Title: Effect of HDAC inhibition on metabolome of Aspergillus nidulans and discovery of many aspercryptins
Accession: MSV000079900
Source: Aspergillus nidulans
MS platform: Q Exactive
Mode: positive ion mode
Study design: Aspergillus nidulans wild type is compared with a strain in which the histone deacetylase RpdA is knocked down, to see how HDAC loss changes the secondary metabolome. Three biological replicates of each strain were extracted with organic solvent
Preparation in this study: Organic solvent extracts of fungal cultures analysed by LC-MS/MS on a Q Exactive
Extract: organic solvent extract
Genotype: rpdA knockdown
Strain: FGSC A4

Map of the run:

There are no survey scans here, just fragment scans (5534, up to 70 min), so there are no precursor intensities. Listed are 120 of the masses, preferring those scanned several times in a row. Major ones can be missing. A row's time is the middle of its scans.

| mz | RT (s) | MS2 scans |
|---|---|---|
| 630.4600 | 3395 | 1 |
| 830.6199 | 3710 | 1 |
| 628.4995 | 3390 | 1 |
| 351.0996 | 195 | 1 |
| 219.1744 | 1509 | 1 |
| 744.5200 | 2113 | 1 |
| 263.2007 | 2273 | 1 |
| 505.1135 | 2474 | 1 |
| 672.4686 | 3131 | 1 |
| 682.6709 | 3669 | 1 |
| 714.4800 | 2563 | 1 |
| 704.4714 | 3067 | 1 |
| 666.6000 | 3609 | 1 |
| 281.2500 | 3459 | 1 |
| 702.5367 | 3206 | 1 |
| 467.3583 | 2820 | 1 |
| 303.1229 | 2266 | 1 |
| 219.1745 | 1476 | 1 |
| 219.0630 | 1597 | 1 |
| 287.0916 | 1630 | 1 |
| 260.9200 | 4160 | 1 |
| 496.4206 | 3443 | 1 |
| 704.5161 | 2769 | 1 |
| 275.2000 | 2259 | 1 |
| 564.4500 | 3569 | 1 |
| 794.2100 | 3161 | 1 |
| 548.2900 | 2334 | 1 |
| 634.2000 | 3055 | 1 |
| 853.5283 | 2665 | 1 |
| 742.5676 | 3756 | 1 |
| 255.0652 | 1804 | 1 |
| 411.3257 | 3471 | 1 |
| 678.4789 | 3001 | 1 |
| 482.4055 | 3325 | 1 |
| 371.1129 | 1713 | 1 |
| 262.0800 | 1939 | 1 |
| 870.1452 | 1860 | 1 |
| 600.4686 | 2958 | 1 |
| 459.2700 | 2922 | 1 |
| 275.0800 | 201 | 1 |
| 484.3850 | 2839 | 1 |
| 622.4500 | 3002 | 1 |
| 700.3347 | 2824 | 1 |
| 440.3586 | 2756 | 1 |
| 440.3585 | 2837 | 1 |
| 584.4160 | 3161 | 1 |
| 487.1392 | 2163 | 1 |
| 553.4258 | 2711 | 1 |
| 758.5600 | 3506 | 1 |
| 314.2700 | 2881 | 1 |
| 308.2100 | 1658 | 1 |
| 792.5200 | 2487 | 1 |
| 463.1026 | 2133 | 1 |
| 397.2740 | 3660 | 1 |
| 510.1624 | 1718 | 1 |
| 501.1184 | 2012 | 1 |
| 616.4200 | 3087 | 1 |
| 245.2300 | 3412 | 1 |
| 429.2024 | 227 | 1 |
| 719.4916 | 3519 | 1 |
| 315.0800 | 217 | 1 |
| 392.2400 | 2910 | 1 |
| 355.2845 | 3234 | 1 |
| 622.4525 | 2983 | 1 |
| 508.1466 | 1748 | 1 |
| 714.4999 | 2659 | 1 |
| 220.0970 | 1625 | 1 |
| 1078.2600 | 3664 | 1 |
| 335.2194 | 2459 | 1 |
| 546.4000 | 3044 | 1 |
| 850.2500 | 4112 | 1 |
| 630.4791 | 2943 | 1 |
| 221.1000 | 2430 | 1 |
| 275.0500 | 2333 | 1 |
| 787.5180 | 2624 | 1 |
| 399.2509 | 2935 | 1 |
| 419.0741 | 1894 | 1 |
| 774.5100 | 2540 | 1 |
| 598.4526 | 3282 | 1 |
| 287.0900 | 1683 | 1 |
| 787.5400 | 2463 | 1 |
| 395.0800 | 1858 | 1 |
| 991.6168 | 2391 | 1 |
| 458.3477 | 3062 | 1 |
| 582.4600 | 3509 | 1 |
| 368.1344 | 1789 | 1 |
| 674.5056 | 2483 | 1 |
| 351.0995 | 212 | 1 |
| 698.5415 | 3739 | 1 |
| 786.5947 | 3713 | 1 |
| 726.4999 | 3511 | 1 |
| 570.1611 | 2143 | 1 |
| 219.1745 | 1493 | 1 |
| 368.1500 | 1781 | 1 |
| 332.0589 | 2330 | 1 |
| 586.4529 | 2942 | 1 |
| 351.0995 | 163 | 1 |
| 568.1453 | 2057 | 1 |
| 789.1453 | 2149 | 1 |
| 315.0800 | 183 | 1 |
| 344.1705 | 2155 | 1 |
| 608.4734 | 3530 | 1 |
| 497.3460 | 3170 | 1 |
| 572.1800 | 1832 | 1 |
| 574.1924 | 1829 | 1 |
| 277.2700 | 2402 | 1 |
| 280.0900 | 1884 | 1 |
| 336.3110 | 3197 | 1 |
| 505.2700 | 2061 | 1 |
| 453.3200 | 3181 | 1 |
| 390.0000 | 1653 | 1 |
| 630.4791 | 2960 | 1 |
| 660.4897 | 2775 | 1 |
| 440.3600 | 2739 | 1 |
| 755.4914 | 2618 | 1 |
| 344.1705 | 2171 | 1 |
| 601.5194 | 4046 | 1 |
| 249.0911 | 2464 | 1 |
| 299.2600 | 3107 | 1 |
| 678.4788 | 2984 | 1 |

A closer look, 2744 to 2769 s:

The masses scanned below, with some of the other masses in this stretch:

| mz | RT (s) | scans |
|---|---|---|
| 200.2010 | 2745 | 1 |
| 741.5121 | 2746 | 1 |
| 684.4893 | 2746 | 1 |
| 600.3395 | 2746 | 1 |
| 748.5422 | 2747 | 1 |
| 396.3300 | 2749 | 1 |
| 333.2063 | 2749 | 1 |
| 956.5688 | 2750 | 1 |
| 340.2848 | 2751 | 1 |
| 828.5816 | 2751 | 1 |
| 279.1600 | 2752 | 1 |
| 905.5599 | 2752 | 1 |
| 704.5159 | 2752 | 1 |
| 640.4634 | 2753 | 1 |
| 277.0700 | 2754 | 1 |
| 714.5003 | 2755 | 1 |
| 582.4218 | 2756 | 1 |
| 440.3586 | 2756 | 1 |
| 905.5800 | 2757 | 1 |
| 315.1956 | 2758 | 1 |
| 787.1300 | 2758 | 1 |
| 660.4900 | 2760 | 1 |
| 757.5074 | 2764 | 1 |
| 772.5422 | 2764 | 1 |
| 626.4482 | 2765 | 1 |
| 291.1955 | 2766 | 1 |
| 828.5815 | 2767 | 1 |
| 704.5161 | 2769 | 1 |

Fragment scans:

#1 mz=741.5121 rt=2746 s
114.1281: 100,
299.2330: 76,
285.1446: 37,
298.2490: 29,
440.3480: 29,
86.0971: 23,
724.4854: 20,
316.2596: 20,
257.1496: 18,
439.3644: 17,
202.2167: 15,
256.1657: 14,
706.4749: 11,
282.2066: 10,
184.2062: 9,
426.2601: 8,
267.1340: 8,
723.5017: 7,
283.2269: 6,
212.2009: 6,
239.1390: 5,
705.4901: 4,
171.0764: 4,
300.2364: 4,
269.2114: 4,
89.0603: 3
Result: Tentative composition C37H69N6O9+. (p = 0.61).
Assigned peaks:
  86.0971 = C5H12N+
  114.1281 = C7H16N+
  184.2062 = C12H26N+
  202.2167 = C12H28NO+
  212.2009 = C13H26NO+
  239.1390 = C12H19N2O3+
  256.1657 = C12H22N3O3+
  257.1496 = C12H21N2O4+
  267.1340 = C13H19N2O4+
  282.2066 = C16H28NO3+
  283.2269 = C17H31O3+
  285.1446 = C13H21N2O5+
  298.2490 = C16H32N3O2+
  299.2330 = C16H31N2O3+
  316.2596 = C16H34N3O3+
  426.2601 = C21H36N3O6+
  439.3644 = C24H47N4O3+
  705.4901 = C37H65N6O7+ loss of 2 H2O
  706.4749 = C37H64N5O8+ loss of H2O + NH3
  723.5017 = C37H67N6O8+ loss of H2O
  724.4854 = C37H66N5O9+ loss of NH3

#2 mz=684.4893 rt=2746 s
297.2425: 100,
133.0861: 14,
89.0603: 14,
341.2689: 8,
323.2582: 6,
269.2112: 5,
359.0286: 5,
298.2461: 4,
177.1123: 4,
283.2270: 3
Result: Likely formula C34H66O12 ([M+NH4]+, ion C34H70NO12+). (p = 0.85).
Assigned peaks:
  89.0603 = C4H9O2+
  133.0861 = C6H13O3+
  269.2112 = C16H29O3+
  297.2425 = C18H33O3+
  323.2582 = C20H35O3+
  341.2689 = C20H37O4+

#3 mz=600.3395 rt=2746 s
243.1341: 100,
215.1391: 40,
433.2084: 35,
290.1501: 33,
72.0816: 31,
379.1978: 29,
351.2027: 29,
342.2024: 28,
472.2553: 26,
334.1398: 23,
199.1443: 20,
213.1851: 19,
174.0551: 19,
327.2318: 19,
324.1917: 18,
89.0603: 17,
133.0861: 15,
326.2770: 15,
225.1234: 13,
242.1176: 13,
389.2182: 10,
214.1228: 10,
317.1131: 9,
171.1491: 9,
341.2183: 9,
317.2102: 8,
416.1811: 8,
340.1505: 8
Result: Small ions: 89.0603 C4H9O2+, 72.0816 C4H10N+. Commonly read as 89.0603 (polyethylene glycol unit), though other structures fit.

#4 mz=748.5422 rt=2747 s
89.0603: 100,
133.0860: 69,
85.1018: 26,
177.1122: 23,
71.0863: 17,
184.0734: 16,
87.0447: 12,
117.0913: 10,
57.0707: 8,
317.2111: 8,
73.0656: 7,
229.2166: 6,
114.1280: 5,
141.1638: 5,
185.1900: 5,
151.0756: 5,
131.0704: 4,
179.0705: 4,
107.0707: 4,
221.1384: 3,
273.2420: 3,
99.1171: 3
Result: Tentatively CCCCCCCCCCOCCOCCOCCOCCOCCOCCOCCOCCOCCOCCOCCOCCOCCO or a related isomer (C36H74O14, [M+NH4]+). (p = 0.59). Likely class: Organooxygen compounds.
Assigned peaks:
  57.0707 = C4H9+
  71.0863 = C5H11+
  73.0656 = C4H9O+
  85.1018 = C6H13+
  87.0447 = C4H7O2+
  89.0603 = C4H9O2+
  117.0913 = C6H13O2+
  133.0860 = C6H13O3+
  141.1638 = C10H21+
  151.0756 = C9H11O2+
  177.1122 = C8H17O4+
  185.1900 = C12H25O+
  229.2166 = C14H29O2+
  317.2111 = C20H29O3+

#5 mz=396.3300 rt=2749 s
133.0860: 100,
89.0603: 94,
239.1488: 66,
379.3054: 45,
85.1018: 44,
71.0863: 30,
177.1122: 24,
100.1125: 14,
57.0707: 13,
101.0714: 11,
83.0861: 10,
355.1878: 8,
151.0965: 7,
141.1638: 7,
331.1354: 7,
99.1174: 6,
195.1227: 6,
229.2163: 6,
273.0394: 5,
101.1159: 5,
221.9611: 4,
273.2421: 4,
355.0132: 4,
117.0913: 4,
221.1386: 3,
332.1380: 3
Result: Tentatively 2-[2-[2-[2-(2-decoxyethoxy)ethoxy]ethoxy]ethoxy]ethanol, CCCCCCCCCCOCCOCCOCCOCCOCCO or a related isomer (C20H42O6, [M+NH4]+). (p = 0.52).
Possible structures for C20H42O6 [M+NH4]+ (probability):
  32% 2-[2-[2-[2-(2-decoxyethoxy)ethoxy]ethoxy]ethoxy]ethanol, CCCCCCCCCCOCCOCCOCCOCCOCCO
  6% CCCCC(C)CCCCOCCOCCOCCOCCOCCO
  5% CCCCCCC(C)CCOCCOCCOCCOCCOCCO
  4% CC(C)CCCCCCCOCCOCCOCCOCCOCCO
  4% CCCCCC(C)CCCOCCOCCOCCOCCOCCO
  49% not listed
Assigned peaks:
  57.0707 = C4H9+
  71.0863 = C5H11+
  83.0861 = C6H11+
  85.1018 = C6H13+
  89.0603 = C4H9O2+
  99.1174 = C7H15+
  133.0860 = C6H13O3+
  141.1638 = C10H21+
  151.0965 = C6H15O4+
  177.1122 = C8H17O4+
  195.1227 = C8H19O5+
  239.1488 = C10H23O6+ loss of C10H23N
  379.3054 = C20H43O6+ loss of NH3

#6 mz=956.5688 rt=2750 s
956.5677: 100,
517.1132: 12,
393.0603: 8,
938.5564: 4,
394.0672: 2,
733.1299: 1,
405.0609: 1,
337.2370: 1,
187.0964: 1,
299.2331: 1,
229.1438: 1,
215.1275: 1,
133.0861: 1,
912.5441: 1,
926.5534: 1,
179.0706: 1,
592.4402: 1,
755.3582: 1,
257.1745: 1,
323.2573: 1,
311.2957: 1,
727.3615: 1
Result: Tentatively Aspercryptin, CCCCCCCCCCC(CO)NC(=O)C(CC(N)=O)NC(=O)C(CCCCCC)NC(=O)C(NC(=O)C(NC(=O)C(CO)N1Cc2c(cc(O)c(C)c2OC)C1=O)C(C)O)C(C)CC or a related isomer (C47H79N7O12, [M+Na]+). Another ion of the same compound would help confirm this. (p = 0.51).
Assigned peaks:
  179.0706 = C10H11O3+
  299.2331 = C16H31N2O3+
  311.2957 = C20H39O2+
  755.3582 = C35H52N6NaO11+
  938.5564 = C47H77N7NaO11+ loss of H2O
  956.5677 = C47H79N7NaO12+ (precursor)

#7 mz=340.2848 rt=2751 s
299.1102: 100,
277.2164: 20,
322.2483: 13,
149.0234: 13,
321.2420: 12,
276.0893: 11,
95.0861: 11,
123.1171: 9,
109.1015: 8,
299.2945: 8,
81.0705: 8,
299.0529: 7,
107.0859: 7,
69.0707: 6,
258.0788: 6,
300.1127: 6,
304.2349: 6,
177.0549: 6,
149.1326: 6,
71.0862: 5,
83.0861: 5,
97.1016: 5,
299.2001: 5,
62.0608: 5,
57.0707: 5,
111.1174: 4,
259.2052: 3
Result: Likely formula C20H34O3 ([M+NH4]+, ion C20H38NO3+). Much of the strong signal is not assigned to this ion.

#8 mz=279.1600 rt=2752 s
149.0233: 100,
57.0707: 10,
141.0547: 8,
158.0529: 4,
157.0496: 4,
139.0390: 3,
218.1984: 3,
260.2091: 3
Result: Likely formula C16H22O4 ([M+H]+, ion C16H23O4+). (p = 0.72).
Possible structures for C16H22O4 [M+H]+ (probability):
  23% Dibutyl phthalate, CCCCOC(=O)c1ccccc1C(=O)OCCCC
  7% Diisobutyl phthalate, CC(C)COC(=O)c1ccccc1C(=O)OCC(C)C
  70% not listed
Assigned peaks:
  57.0707 = C4H9+
  141.0547 = C7H9O3+ loss of C9H14O
  149.0233 = C8H5O3+ loss of C8H18O

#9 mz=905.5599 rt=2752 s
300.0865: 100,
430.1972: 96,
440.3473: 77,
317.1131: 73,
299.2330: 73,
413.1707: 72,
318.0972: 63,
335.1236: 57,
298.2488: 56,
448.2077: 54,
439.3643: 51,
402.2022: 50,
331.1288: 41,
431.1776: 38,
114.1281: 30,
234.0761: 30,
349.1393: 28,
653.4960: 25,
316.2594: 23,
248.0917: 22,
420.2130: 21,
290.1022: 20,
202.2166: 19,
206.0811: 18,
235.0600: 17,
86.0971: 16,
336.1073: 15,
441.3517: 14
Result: Small ions: 114.1281 C7H16N+, 86.0971 C5H12N+. Commonly read as 86.0971 (leucine or isoleucine immonium), though other structures fit.

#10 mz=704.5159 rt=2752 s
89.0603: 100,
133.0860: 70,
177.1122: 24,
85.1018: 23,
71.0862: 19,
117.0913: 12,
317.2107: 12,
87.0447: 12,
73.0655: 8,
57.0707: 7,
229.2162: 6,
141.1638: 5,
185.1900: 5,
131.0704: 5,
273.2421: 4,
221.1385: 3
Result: Tentatively CCCCCCCCCCOCCOCCOCCOCCOCCOCCOCCOCCOCCOCCOCCOCCO or a related isomer (C34H70O13, [M+NH4]+). (p = 0.53).
Assigned peaks:
  57.0707 = C4H9+
  71.0862 = C5H11+
  73.0655 = C4H9O+
  85.1018 = C6H13+
  87.0447 = C4H7O2+
  89.0603 = C4H9O2+
  117.0913 = C6H13O2+
  131.0704 = C6H11O3+
  133.0860 = C6H13O3+
  141.1638 = C10H21+
  177.1122 = C8H17O4+
  185.1900 = C12H25O+
  229.2162 = C14H29O2+
  317.2107 = C20H29O3+

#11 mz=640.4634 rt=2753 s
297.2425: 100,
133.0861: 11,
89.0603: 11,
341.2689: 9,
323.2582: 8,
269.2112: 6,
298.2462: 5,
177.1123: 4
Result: Likely formula C32H62O11 ([M+NH4]+, ion C32H66NO11+). (p = 0.89).
Assigned peaks:
  89.0603 = C4H9O2+
  133.0861 = C6H13O3+
  269.2112 = C16H29O3+
  297.2425 = C18H33O3+
  323.2582 = C20H35O3+
  341.2689 = C20H37O4+

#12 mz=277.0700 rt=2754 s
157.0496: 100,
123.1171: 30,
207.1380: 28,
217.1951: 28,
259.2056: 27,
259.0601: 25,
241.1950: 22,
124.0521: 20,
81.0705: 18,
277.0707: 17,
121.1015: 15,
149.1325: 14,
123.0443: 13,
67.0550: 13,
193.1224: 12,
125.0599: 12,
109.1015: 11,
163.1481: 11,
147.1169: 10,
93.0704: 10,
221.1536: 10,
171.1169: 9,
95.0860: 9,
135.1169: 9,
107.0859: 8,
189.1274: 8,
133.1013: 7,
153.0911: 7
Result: Ranked ion formulas (unconfirmed): C14H13O6+, score 0.90. The first would be C14H12O6 as [M+H]+. If C14H13O6+: peaks explained: 259.0601 C14H11O5+, 157.0496 C7H9O4+, 125.0599 C7H9O2+, 123.0443 C7H7O2+, 93.0704 C7H9+, 81.0705 C6H9+, 67.0550 C5H7+. Losses from the precursor: H2O to 259.0601.

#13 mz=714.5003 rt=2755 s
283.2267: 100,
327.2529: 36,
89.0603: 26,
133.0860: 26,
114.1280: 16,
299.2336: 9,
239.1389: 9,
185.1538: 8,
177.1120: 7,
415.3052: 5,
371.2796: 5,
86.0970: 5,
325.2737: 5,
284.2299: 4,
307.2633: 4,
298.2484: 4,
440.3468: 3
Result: Small ions: 114.1280 C7H16N+, 89.0603 C4H9O2+. Commonly read as 89.0603 (polyethylene glycol unit), though other structures fit.

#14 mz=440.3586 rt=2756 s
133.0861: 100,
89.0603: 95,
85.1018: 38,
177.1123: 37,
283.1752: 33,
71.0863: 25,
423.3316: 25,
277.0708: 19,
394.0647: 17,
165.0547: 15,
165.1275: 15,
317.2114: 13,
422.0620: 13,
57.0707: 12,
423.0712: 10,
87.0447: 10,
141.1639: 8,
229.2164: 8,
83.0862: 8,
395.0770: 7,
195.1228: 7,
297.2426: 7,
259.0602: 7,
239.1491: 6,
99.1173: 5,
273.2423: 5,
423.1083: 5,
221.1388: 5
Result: Tentatively CCCCCCCCCCOCCOCCOCCOCCOCCOCCO or a related isomer (C22H46O7, [M+NH4]+). (p = 0.52).
Possible structures for C22H46O7 [M+NH4]+ (probability):
  36% CCCCCCCCCCOCCOCCOCCOCCOCCOCCO
  6% CC(C)CCCCCCCOCCOCCOCCOCCOCCOCCO
  58% not listed
Assigned peaks:
  57.0707 = C4H9+
  71.0863 = C5H11+
  83.0862 = C6H11+
  85.1018 = C6H13+
  87.0447 = C4H7O2+
  89.0603 = C4H9O2+
  99.1173 = C7H15+
  133.0861 = C6H13O3+
  141.1639 = C10H21+
  165.1275 = C11H17O+
  177.1123 = C8H17O4+
  195.1228 = C8H19O5+
  221.1388 = C10H21O5+
  229.2164 = C14H29O2+
  239.1491 = C10H23O6+
  283.1752 = C12H27O7+ loss of C10H23N
  423.3316 = C22H47O7+ loss of NH3

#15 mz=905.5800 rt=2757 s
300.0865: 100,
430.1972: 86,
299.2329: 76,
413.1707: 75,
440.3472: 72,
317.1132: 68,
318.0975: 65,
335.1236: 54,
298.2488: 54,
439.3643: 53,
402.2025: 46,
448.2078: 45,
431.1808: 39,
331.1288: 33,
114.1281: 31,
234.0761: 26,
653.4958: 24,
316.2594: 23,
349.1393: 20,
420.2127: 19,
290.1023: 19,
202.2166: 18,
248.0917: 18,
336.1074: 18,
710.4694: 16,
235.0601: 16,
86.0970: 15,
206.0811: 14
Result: Small ions: 114.1281 C7H16N+, 86.0970 C5H12N+. Commonly read as 86.0970 (leucine or isoleucine immonium), though other structures fit.

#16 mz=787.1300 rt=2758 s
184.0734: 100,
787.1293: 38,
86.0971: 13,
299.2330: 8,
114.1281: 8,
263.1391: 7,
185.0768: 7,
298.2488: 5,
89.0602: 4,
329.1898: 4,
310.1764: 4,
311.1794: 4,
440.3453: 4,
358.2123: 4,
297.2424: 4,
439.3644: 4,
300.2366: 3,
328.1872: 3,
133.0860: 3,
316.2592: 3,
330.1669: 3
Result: Small ions: 114.1281 C7H16N+, 86.0971 C5H12N+.

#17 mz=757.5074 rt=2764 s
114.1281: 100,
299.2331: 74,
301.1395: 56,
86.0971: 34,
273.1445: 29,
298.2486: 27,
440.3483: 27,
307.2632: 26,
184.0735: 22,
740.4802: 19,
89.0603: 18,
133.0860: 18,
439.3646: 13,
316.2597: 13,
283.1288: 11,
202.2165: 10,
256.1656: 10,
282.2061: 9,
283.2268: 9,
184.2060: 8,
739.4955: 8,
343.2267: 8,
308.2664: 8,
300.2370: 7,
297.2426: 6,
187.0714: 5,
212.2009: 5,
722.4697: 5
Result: Tentative composition C37H69N6O10+. (p = 0.65).
Assigned peaks:
  86.0971 = C5H12N+
  114.1281 = C7H16N+
  184.2060 = C12H26N+
  187.0714 = C7H11N2O4+
  202.2165 = C12H28NO+
  212.2009 = C13H26NO+
  256.1656 = C12H22N3O3+
  273.1445 = C12H21N2O5+
  283.1288 = C13H19N2O5+
  283.2268 = C17H31O3+
  297.2426 = C18H33O3+
  299.2331 = C16H31N2O3+
  301.1395 = C13H21N2O6+
  307.2632 = C20H35O2+
  316.2597 = C16H34N3O3+
  439.3646 = C24H47N4O3+
  722.4697 = C37H64N5O9+ loss of H2O + NH3
  739.4955 = C37H67N6O9+ loss of H2O
  740.4802 = C37H66N5O10+ loss of NH3

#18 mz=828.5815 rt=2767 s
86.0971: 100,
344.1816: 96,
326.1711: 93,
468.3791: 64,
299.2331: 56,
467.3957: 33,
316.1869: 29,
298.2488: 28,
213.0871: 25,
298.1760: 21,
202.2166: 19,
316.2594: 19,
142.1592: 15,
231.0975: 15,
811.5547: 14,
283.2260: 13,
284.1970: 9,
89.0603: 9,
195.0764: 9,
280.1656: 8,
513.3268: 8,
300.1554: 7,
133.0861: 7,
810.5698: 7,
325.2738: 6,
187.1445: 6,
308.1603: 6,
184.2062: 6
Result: Losses from the precursor: NH3 to 811.5547. Small ions: 142.1592 C9H20N+, 133.0861 C6H13O3+, 89.0603 C4H9O2+, 86.0971 C5H12N+. Commonly read as 86.0971 (leucine or isoleucine immonium), though other structures fit.

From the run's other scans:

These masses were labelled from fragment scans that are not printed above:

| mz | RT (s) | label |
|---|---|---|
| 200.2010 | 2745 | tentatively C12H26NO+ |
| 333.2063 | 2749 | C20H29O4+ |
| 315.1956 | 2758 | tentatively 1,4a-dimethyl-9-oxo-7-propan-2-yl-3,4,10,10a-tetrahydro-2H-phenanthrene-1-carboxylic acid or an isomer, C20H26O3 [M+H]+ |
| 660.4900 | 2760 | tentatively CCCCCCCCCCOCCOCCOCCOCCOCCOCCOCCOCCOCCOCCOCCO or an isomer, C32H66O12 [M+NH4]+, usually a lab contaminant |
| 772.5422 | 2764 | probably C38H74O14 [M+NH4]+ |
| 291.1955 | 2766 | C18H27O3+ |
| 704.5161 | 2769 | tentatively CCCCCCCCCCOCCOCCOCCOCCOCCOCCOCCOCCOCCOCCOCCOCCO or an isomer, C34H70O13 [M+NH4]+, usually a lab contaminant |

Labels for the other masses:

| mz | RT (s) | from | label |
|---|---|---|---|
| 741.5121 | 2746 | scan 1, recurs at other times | tentatively C37H69N6O9+ (perhaps background, or a peak's tail) |
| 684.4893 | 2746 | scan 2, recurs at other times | probably C34H66O12 [M+NH4]+ (perhaps background, or a peak's tail) |
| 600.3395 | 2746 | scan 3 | unassigned |
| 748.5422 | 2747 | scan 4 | tentatively CCCCCCCCCCOCCOCCOCCOCCOCCOCCOCCOCCOCCOCCOCCOCCOCCO or an isomer, C36H74O14 [M+NH4]+, usually a lab contaminant |
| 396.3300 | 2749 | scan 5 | tentatively 2-[2-[2-[2-(2-decoxyethoxy)ethoxy]ethoxy]ethoxy]ethanol or an isomer, C20H42O6 [M+NH4]+, usually a lab contaminant |
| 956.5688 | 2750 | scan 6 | tentatively Aspercryptin or an isomer, C47H79N7O12 [M+Na]+ |
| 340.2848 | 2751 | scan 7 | probably C20H34O3 [M+NH4]+ (the spectrum may be mixed) |
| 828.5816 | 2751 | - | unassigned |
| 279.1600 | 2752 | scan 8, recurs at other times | probably C16H22O4 [M+H]+ (perhaps background, or a peak's tail) |
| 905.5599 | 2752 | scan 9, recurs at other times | unassigned (perhaps background, or a peak's tail) |
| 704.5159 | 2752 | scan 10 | tentatively CCCCCCCCCCOCCOCCOCCOCCOCCOCCOCCOCCOCCOCCOCCOCCO or an isomer, C34H70O13 [M+NH4]+, usually a lab contaminant |
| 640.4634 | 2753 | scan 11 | probably C32H62O11 [M+NH4]+ |
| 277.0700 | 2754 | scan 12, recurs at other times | unassigned (perhaps background, or a peak's tail) |
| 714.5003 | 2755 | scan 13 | unassigned |
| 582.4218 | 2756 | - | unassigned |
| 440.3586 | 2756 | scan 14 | tentatively CCCCCCCCCCOCCOCCOCCOCCOCCOCCO or an isomer, C22H46O7 [M+NH4]+, usually a lab contaminant |
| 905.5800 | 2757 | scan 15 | unassigned |
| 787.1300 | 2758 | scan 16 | unassigned |
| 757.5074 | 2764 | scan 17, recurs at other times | tentatively C37H69N6O10+ (perhaps background, or a peak's tail) |
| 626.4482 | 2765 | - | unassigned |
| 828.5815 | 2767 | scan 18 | unassigned |